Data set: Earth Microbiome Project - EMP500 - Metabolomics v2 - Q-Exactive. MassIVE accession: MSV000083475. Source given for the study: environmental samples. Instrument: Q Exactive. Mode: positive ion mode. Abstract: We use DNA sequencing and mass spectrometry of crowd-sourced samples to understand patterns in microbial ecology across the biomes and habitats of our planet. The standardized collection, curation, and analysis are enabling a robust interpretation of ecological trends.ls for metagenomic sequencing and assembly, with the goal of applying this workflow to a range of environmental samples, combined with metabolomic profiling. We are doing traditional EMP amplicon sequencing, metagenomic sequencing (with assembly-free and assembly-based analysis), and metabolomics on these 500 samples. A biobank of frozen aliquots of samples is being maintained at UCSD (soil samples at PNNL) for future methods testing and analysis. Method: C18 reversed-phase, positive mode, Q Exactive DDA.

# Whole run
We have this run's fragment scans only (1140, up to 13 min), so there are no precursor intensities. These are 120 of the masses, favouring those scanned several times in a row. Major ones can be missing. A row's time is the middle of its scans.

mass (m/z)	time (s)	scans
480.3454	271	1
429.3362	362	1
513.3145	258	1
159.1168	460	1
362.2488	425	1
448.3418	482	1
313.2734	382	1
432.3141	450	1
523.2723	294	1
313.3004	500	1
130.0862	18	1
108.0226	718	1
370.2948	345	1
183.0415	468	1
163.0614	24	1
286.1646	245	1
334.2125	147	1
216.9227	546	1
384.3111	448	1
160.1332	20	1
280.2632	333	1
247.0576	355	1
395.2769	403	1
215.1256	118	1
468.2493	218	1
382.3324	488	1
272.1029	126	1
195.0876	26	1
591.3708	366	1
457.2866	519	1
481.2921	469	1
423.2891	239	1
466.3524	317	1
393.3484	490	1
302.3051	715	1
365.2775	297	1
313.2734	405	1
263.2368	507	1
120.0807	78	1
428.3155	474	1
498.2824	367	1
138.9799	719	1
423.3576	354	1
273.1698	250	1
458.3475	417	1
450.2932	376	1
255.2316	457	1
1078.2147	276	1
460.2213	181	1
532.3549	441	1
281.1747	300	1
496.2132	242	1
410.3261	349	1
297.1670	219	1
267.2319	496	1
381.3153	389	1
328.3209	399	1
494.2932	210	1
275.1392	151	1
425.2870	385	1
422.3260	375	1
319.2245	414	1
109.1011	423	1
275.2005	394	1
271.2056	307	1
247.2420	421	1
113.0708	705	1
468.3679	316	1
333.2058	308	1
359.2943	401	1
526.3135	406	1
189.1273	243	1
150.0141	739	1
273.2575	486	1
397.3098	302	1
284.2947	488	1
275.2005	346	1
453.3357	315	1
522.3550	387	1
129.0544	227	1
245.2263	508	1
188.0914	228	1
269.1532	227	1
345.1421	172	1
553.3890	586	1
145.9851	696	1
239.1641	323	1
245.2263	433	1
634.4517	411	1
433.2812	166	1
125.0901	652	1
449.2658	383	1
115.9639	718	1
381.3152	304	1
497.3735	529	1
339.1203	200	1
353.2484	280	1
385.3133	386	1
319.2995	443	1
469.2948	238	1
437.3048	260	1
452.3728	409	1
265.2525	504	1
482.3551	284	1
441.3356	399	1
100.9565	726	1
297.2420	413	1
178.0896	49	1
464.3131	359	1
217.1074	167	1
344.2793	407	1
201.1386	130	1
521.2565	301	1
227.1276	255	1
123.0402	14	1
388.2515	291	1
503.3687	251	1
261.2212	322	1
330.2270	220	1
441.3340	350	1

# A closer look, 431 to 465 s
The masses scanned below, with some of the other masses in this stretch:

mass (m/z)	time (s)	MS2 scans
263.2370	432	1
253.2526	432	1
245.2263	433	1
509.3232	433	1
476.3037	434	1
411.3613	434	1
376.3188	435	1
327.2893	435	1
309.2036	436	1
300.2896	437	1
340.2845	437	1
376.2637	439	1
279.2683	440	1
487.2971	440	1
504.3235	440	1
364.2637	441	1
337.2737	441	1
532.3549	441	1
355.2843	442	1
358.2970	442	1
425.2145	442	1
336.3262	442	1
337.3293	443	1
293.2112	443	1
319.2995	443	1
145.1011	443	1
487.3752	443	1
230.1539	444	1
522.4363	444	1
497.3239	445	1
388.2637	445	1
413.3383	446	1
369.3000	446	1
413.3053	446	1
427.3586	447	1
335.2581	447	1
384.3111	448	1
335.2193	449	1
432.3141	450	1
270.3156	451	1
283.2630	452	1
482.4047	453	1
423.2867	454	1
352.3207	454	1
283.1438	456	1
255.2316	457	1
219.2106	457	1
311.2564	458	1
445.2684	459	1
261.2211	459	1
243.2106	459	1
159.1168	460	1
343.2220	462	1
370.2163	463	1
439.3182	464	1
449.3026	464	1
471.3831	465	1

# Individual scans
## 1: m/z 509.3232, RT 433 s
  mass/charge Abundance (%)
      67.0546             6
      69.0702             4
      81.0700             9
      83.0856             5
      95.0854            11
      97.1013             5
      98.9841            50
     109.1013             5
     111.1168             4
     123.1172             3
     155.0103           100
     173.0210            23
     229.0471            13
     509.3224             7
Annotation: A weak lead: LPG O-19:2, C25H49O8P, [M+H]+.
Peaks:
509.3224 C25H50O8P+ precursor
229.0471 C6H14O7P+
173.0210 C3H10O6P+
155.0103 C3H8O5P+
111.1168 C8H15+
109.1013 C8H13+
98.9841 H4O4P+
97.1013 C7H13+
95.0854 C7H11+
83.0856 C6H11+
81.0700 C6H9+
69.0702 C5H9+
67.0546 C5H7+

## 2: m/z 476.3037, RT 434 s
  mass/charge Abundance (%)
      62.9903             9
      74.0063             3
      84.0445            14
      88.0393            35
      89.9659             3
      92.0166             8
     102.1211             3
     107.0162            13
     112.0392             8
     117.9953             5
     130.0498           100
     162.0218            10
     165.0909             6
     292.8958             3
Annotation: Formula candidates: C24H46NO6S+ 0.87. The first would be C24H45NO6S as [M+H]+. Assuming C24H46NO6S+: fragment formulas: 165.0909 C10H13O2+, 162.0218 C5H8NO3S+, 130.0498 C5H8NO3+, 117.9953 C3H4NO2S+, 112.0392 C5H6NO2+, 107.0162 C3H7O2S+, 92.0166 C2H6NOS+, 88.0393 C3H6NO2+, 84.0445 C4H6NO+, 62.9903 CH3OS+.

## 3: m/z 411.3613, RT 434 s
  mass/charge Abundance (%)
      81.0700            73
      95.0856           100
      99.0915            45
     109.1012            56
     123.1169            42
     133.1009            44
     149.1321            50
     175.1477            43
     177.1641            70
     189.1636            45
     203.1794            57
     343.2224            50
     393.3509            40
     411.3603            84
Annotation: Neutral losses: H2O to 393.3509. Small ions: 149.1321 C11H17+, 133.1009 C10H13+, 123.1169 C9H15+, 109.1012 C8H13+, 99.0915 C5H11N2+, 95.0856 C7H11+, 81.0700 C6H9+.

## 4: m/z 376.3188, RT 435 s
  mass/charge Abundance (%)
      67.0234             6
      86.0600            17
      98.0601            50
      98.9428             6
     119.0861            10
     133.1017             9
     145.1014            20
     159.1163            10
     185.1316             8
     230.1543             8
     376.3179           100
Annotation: Small ions: 159.1163 C12H15+, 145.1014 C11H13+, 98.0601 C5H8NO+, 86.0600 C4H8NO+.

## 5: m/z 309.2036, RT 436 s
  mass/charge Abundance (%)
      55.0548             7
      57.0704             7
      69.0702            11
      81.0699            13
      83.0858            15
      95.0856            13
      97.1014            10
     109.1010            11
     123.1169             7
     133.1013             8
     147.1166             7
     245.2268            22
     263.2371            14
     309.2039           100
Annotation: Ion C16H30NaO4+, likely [M+Na]+ of C16H30O4; structure open.
Peaks:
309.2039 C16H30NaO4+ precursor
147.1166 C11H15+
133.1013 C10H13+
123.1169 C9H15+
109.1010 C8H13+
97.1014 C7H13+
95.0856 C7H11+
83.0858 C6H11+
81.0699 C6H9+
69.0702 C5H9+
57.0704 C4H9+
55.0548 C4H7+

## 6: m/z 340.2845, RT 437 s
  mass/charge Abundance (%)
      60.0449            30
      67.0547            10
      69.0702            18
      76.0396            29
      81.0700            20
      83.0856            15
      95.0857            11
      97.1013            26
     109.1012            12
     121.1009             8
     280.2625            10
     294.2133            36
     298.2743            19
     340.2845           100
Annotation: The ion is C20H38NO3+.
Peaks:
340.2845 C20H38NO3+ precursor
298.2743 C18H36NO2+ (loss of C2H2O)
280.2625 C18H34NO+ (loss of C2H4O2)
121.1009 C9H13+
109.1012 C8H13+
97.1013 C7H13+
95.0857 C7H11+
83.0856 C6H11+
81.0700 C6H9+
76.0396 C2H6NO2+
69.0702 C5H9+
67.0547 C5H7+
60.0449 C2H6NO+

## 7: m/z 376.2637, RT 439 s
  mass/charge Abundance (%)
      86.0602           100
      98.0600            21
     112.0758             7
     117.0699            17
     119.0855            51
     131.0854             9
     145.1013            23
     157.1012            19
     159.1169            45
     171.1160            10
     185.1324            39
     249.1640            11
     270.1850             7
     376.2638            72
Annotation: Tentative composition C26H34NO+.
Peaks:
376.2638 C26H34NO+ precursor
270.1850 C18H24NO+
249.1640 C19H21+
185.1324 C14H17+
171.1160 C13H15+
159.1169 C12H15+
157.1012 C12H13+
145.1013 C11H13+
131.0854 C10H11+
119.0855 C9H11+
117.0699 C9H9+
112.0758 C6H10NO+
98.0600 C5H8NO+
86.0602 C4H8NO+

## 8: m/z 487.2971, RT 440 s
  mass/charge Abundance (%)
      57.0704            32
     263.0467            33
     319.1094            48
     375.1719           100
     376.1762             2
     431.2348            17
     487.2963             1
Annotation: Tentatively CC(C)(C)c1cc2c(c(C(C)(C)C)c1)OP(=O)(O)Oc1c(cc(C(C)(C)C)cc1C(C)(C)C)C2 (C29H43O4P, [M+H]+).
Possible structures for C29H43O4P [M+H]+ (probability):
CC(C)(C)c1cc2c(c(C(C)(C)C)c1)OP(=O)(O)Oc1c(cc(C(C)(C)C)cc1C(C)(C)C)C2: 54%
CC(C)(C)c1ccc2c(C(C)(C)C)c1Cc1c(C(C)(C)C)ccc(c1C(C)(C)C)OP(=O)(O)O2: 4%
COP1(=O)Oc2c(cc(C(C)(C)C)cc2C(C)(C)C)-c2cc(C(C)(C)C)cc(C(C)(C)C)c2O1: 4%
CC(C)(C)c1cc2c(c(C(C)(C)C)c1)Cc1c(cc(C(C)(C)C)cc1C(C)(C)C)OP(=O)(O)O2: 4%
other: 34%
Peaks:
487.2963 C29H44O4P+ precursor
431.2348 C25H36O4P+ (loss of C4H8)
375.1719 C21H28O4P+
319.1094 C17H20O4P+
263.0467 C13H12O4P+
57.0704 C4H9+

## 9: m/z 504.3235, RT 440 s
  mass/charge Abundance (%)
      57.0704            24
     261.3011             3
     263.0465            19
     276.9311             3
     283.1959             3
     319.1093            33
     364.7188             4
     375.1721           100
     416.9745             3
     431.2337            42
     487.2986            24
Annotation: Appears at about the same time as scan 8, and the two masses fit one molecule, C29H43O4P, as [M+H]+ there and [M+NH4]+ here. Tentatively CC(C)(C)c1cc2c(c(C(C)(C)C)c1)OP(=O)(O)Oc1c(cc(C(C)(C)C)cc1C(C)(C)C)C2 (C29H43O4P, [M+NH4]+).
Possible structures for C29H43O4P [M+NH4]+ (probability):
CC(C)(C)c1cc2c(c(C(C)(C)C)c1)OP(=O)(O)Oc1c(cc(C(C)(C)C)cc1C(C)(C)C)C2: 62%
other: 38%
Peaks:
431.2337 C25H36O4P+ (loss of C4H11N)
375.1721 C21H28O4P+
319.1093 C17H20O4P+
263.0465 C13H12O4P+
57.0704 C4H9+

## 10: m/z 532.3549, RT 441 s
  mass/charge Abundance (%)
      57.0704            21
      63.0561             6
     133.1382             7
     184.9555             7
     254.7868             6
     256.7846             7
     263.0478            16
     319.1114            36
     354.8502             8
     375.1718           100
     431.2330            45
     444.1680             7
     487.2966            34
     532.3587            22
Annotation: Neutral losses: C2H7N to 487.2966. Small ions: 57.0704 C4H9+.

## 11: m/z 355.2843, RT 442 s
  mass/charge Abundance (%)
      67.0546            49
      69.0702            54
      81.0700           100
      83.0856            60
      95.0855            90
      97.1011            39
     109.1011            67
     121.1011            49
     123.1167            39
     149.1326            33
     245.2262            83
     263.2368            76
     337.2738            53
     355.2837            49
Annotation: Ion C21H39O4+, likely [M+H]+ of C21H38O4; structure open.
Peaks:
355.2837 C21H39O4+ precursor
337.2738 C21H37O3+ (loss of H2O)
263.2368 C18H31O+ (loss of C3H8O3)
245.2262 C18H29+
149.1326 C11H17+
123.1167 C9H15+
121.1011 C9H13+
109.1011 C8H13+
97.1011 C7H13+
95.0855 C7H11+
83.0856 C6H11+
81.0700 C6H9+
69.0702 C5H9+
67.0546 C5H7+

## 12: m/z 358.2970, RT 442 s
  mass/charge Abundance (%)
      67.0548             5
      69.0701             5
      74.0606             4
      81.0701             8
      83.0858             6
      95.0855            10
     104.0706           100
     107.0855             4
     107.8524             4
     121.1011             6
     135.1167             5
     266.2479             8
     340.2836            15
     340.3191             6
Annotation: Small ions: 135.1167 C10H15+, 121.1011 C9H13+, 104.0706 C4H10NO2+, 95.0855 C7H11+, 83.0858 C6H11+, 81.0701 C6H9+, 69.0701 C5H9+.

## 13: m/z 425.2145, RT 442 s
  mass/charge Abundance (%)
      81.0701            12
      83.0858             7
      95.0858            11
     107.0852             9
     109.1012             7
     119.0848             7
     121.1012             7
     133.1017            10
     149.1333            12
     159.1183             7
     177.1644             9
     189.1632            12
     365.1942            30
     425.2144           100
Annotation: Tentative composition C20H34NaO8+.
Peaks:
425.2144 C20H34NaO8+ precursor
365.1942 C18H30NaO6+ (loss of C2H4O2)
189.1632 C14H21+
177.1644 C13H21+
149.1333 C11H17+
133.1017 C10H13+
121.1012 C9H13+
119.0848 C9H11+
109.1012 C8H13+
107.0852 C8H11+
95.0858 C7H11+
83.0858 C6H11+
81.0701 C6H9+

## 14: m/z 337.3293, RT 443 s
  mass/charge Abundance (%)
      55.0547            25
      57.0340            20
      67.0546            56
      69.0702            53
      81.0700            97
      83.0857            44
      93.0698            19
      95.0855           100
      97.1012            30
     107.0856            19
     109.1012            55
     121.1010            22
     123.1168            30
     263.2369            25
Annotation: The ion is C22H42NO+. What was isolated is the M+1 isotope of that ion.

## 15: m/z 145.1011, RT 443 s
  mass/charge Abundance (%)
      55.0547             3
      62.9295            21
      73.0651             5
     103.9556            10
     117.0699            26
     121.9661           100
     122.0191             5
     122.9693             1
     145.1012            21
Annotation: The ion is C11H13+. This scan alone may not settle the call. Much of the strong signal is not assigned to this ion.

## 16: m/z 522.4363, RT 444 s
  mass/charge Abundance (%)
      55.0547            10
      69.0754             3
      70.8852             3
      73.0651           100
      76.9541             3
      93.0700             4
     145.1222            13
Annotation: Tentative composition C28H60NO7+. This ion alone may not settle the call.
Peaks:
145.1222 C8H17O2+
73.0651 C4H9O+
55.0547 C4H7+

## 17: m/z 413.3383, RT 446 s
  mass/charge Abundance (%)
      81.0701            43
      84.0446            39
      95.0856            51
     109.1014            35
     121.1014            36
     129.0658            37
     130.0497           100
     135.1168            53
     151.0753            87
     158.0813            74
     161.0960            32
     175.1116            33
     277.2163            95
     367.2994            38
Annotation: A weak lead: FA 18:0 amide of glutamine, C23H44N2O4, [M+H]+. This scan alone may not settle the call.
Peaks:
175.1116 C12H15O+
161.0960 C11H13O+
158.0813 C7H12NO3+
151.0753 C9H11O2+
135.1168 C10H15+
130.0497 C5H8NO3+
129.0658 C5H9N2O2+
121.1014 C9H13+
109.1014 C8H13+
95.0856 C7H11+
84.0446 C4H6NO+
81.0701 C6H9+

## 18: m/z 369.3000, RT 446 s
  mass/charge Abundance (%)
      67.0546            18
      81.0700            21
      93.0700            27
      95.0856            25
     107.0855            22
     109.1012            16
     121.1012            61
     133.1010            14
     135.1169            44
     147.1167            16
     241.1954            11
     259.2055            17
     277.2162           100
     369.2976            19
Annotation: Ion C22H41O4+, likely [M+H]+ of C22H40O4; structure open.
Possible structures for C22H40O4 [M+H]+ (probability):
diethyl (Z)-octadec-9-enedioate, CCOC(=O)CCCCCCCC=CCCCCCCCC(=O)OCC: 29%
other: 71%
Peaks:
369.2976 C22H41O4+ precursor
147.1167 C11H15+
135.1169 C10H15+
133.1010 C10H13+
121.1012 C9H13+
109.1012 C8H13+
107.0855 C8H11+
95.0856 C7H11+
93.0700 C7H9+
81.0700 C6H9+
67.0546 C5H7+

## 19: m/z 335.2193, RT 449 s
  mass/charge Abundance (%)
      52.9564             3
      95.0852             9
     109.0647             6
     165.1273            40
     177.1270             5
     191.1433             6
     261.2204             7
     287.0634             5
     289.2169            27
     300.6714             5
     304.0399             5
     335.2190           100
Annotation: Ion C18H32NaO4+, likely [M+Na]+ of C18H32O4; structure open. This scan alone may not settle the call.
Peaks:
335.2190 C18H32NaO4+ precursor
261.2204 C18H29O+
191.1433 C13H19O+
177.1270 C12H17O+
165.1273 C11H17O+
109.0647 C7H9O+
95.0852 C7H11+

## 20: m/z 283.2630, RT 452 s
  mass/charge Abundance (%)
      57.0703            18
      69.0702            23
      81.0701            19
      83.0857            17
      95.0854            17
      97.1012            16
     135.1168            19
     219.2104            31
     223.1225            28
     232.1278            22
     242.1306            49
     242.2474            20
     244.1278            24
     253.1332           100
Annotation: The ion is C18H35O2+. This scan alone may not settle the call. Much of the strong signal is not assigned to this ion.

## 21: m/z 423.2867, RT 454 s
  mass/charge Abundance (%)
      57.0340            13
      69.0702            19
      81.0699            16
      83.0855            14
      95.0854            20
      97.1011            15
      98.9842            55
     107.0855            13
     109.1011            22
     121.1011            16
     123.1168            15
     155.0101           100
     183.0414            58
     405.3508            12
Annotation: Probably LPA O-18:1, C21H43O6P, as [M+H]+.
Peaks:
183.0414 C5H12O5P+
155.0101 C3H8O5P+
123.1168 C9H15+
121.1011 C9H13+
109.1011 C8H13+
107.0855 C8H11+
98.9842 H4O4P+
97.1011 C7H13+
95.0854 C7H11+
83.0855 C6H11+
81.0699 C6H9+
69.0702 C5H9+
57.0340 C3H5O+

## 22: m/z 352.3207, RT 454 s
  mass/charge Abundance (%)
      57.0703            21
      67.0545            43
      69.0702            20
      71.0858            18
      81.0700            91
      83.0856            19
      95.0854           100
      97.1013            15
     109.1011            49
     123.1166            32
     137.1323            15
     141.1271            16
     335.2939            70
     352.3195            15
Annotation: A weak lead: FA 22:3, C22H38O2, [M+NH4]+.
Peaks:
352.3195 C22H42NO2+ precursor
335.2939 C22H39O2+ (loss of NH3)
141.1271 C9H17O+
137.1323 C10H17+
123.1166 C9H15+
109.1011 C8H13+
97.1013 C7H13+
95.0854 C7H11+
83.0856 C6H11+
81.0700 C6H9+
71.0858 C5H11+
69.0702 C5H9+
67.0545 C5H7+
57.0703 C4H9+

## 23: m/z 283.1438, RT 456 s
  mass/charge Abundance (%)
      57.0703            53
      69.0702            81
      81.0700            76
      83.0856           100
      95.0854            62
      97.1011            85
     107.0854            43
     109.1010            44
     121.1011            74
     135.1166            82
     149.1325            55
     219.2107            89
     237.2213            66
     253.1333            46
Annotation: The ion is C17H19N2O2+. This scan alone may not settle the call.
Peaks:
253.1333 C16H17N2O+ (loss of CH2O)
135.1166 C10H15+
121.1011 C9H13+
109.1010 C8H13+
107.0854 C8H11+
97.1011 C7H13+
95.0854 C7H11+
83.0856 C6H11+
81.0700 C6H9+
69.0702 C5H9+
57.0703 C4H9+

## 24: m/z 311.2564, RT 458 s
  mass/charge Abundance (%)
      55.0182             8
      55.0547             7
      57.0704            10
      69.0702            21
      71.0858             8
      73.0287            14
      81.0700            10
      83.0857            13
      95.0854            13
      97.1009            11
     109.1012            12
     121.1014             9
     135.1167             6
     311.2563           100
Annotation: A weak lead: MG 16:1, C19H36O4, [M+H-H2O]+.
Peaks:
311.2563 C19H35O3+ precursor
135.1167 C10H15+
121.1014 C9H13+
109.1012 C8H13+
97.1009 C7H13+
95.0854 C7H11+
83.0857 C6H11+
81.0700 C6H9+
73.0287 C3H5O2+
71.0858 C5H11+
69.0702 C5H9+
57.0704 C4H9+
55.0547 C4H7+
55.0182 C3H3O+

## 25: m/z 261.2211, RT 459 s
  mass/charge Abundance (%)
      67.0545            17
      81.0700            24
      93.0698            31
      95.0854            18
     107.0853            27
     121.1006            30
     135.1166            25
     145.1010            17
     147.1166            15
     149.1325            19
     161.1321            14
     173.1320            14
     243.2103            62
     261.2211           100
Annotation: A weak lead: FA 18:3, C18H30O2, [M+H-H2O]+.
Peaks:
261.2211 C18H29O+ precursor
243.2103 C18H27+ (loss of H2O)
173.1320 C13H17+ (loss of C5H12O)
161.1321 C12H17+
149.1325 C11H17+
147.1166 C11H15+
145.1010 C11H13+
135.1166 C10H15+
121.1006 C9H13+
107.0853 C8H11+
95.0854 C7H11+
93.0698 C7H9+
81.0700 C6H9+
67.0545 C5H7+

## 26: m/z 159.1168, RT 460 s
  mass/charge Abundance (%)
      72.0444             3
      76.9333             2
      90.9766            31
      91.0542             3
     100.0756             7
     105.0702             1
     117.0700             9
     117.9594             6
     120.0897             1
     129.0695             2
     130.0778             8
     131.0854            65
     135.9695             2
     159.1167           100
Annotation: Ion C12H15+, likely [M+H-H2O]+ of C12H16O; structure open. This scan alone may not settle the call.
Possible structures for C12H16O [M+H-H2O]+ (probability):
1,6-dimethyl-3,4-dihydro-2H-naphthalen-1-ol, Cc1ccc2c(c1)CCCC2(C)O: 8%
4,6-dimethyl-1,2,3,4-tetrahydronaphthalen-1-ol, Cc1ccc2c(c1)C(C)CCC2O: 8%
2,2,4-trimethyl-1,3-dihydroinden-1-ol, Cc1cccc2c1CC(C)(C)C2O: 4%
2,2,6-trimethyl-1,3-dihydroinden-1-ol, Cc1ccc2c(c1)C(O)C(C)(C)C2: 3%
other: 77%
Peaks:
159.1167 C12H15+ precursor
131.0854 C10H11+ (loss of C2H4)
130.0778 C10H10+•
117.0700 C9H9+ (loss of C3H6)
91.0542 C7H7+ (loss of C5H8)

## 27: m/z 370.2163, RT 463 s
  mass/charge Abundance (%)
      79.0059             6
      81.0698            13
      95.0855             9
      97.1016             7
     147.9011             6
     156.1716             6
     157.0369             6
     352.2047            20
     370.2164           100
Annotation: Tentative composition C26H28NO+.
Peaks:
370.2164 C26H28NO+ precursor
352.2047 C26H26N+ (loss of H2O)
97.1016 C7H13+
95.0855 C7H11+
81.0698 C6H9+
79.0059 C4HNO+•

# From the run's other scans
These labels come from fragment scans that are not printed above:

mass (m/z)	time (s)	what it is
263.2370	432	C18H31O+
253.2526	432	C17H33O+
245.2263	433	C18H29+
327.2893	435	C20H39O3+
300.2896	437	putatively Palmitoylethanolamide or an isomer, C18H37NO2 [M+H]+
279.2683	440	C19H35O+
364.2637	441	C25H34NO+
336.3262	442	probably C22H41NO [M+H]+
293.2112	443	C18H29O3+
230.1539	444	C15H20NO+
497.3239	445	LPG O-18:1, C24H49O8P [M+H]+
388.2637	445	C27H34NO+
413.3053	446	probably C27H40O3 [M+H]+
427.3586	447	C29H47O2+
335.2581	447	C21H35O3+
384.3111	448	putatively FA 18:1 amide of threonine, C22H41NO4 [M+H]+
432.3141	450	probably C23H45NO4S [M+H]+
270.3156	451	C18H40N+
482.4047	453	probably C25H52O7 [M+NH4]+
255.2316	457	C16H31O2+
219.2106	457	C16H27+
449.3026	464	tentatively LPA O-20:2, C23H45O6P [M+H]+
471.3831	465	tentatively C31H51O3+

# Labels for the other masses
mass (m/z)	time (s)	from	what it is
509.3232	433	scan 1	tentatively LPG O-19:2, C25H49O8P [M+H]+
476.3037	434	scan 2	unassigned
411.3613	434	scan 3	unassigned
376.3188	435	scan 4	unassigned
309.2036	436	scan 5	probably C16H30O4 [M+Na]+
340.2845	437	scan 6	C20H38NO3+
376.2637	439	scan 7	tentatively C26H34NO+
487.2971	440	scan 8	tentatively CC(C)(C)c1cc2c(c(C(C)(C)C)c1)OP(=O)(O)Oc1c(cc(C(C)(C)C)cc1C(C)(C)C)C2, C29H43O4P [M+H]+, usually a lab contaminant
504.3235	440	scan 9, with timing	probably [M+NH4]+ of the molecule that gives 487.2971 (C29H43O4P), usually a lab contaminant
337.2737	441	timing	probably [M+H-H2O]+ of the molecule that gives 355.2843 (C21H38O4)
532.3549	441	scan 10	unassigned
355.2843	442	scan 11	probably C21H38O4 [M+H]+
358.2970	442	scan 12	unassigned
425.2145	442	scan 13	tentatively C20H34NaO8+
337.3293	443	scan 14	perhaps an isotope peak of C22H42NO+
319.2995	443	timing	probably [M+H-NH3]+ of the molecule that gives 336.3262 (C22H41NO)
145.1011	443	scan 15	probably C11H13+ (the spectrum may be mixed)
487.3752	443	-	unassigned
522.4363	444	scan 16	tentatively C28H60NO7+
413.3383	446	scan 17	tentatively FA 18:0 amide of glutamine, C23H44N2O4 [M+H]+
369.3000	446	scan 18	probably C22H40O4 [M+H]+
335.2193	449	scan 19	probably C18H32O4 [M+Na]+
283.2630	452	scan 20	probably C18H35O2+ (the spectrum may be mixed)
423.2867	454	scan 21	likely LPA O-18:1, C21H43O6P [M+H]+
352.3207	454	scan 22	tentatively FA 22:3, C22H38O2 [M+NH4]+
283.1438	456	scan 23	probably C17H19N2O2+
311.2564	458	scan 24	tentatively MG 16:1, C19H36O4 [M+H-H2O]+
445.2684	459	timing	probably [M+Na]+ of the molecule that gives 423.2867 (likely LPA O-18:1)
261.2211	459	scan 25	tentatively FA 18:3, C18H30O2 [M+H-H2O]+
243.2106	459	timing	probably [M+H-2H2O]+ of the molecule that gives 261.2211 (tentatively FA 18:3)
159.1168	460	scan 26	probably C12H16O [M+H-H2O]+
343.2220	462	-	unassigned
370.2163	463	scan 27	tentatively C26H28NO+
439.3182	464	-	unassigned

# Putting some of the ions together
- At 440 s, 2 masses probably come from one molecule, tentatively CC(C)(C)c1cc2c(c(C(C)(C)C)c1)OP(=O)(O)Oc1c(cc(C(C)(C)C)cc1C(C)(C)C)C2 (C29H43O4P), usually a lab contaminant: 487.2971 [M+H]+ and 504.3235 [M+NH4]+.
- At 442 s, 2 masses probably come from one molecule, C21H38O4: 355.2843 [M+H]+ and 337.2737 [M+H-H2O]+.
- At 442 s, 2 masses probably come from one molecule, C22H41NO: 336.3262 [M+H]+ and 319.2995 [M+H-NH3]+.
- At 454 s, 2 masses probably come from one molecule, likely LPA O-18:1 (C21H43O6P): 423.2867 [M+H]+ and 445.2684 [M+Na]+.
- At 459 s, 2 masses probably come from one molecule, tentatively FA 18:3 (C18H30O2): 261.2211 [M+H-H2O]+ and 243.2106 [M+H-2H2O]+.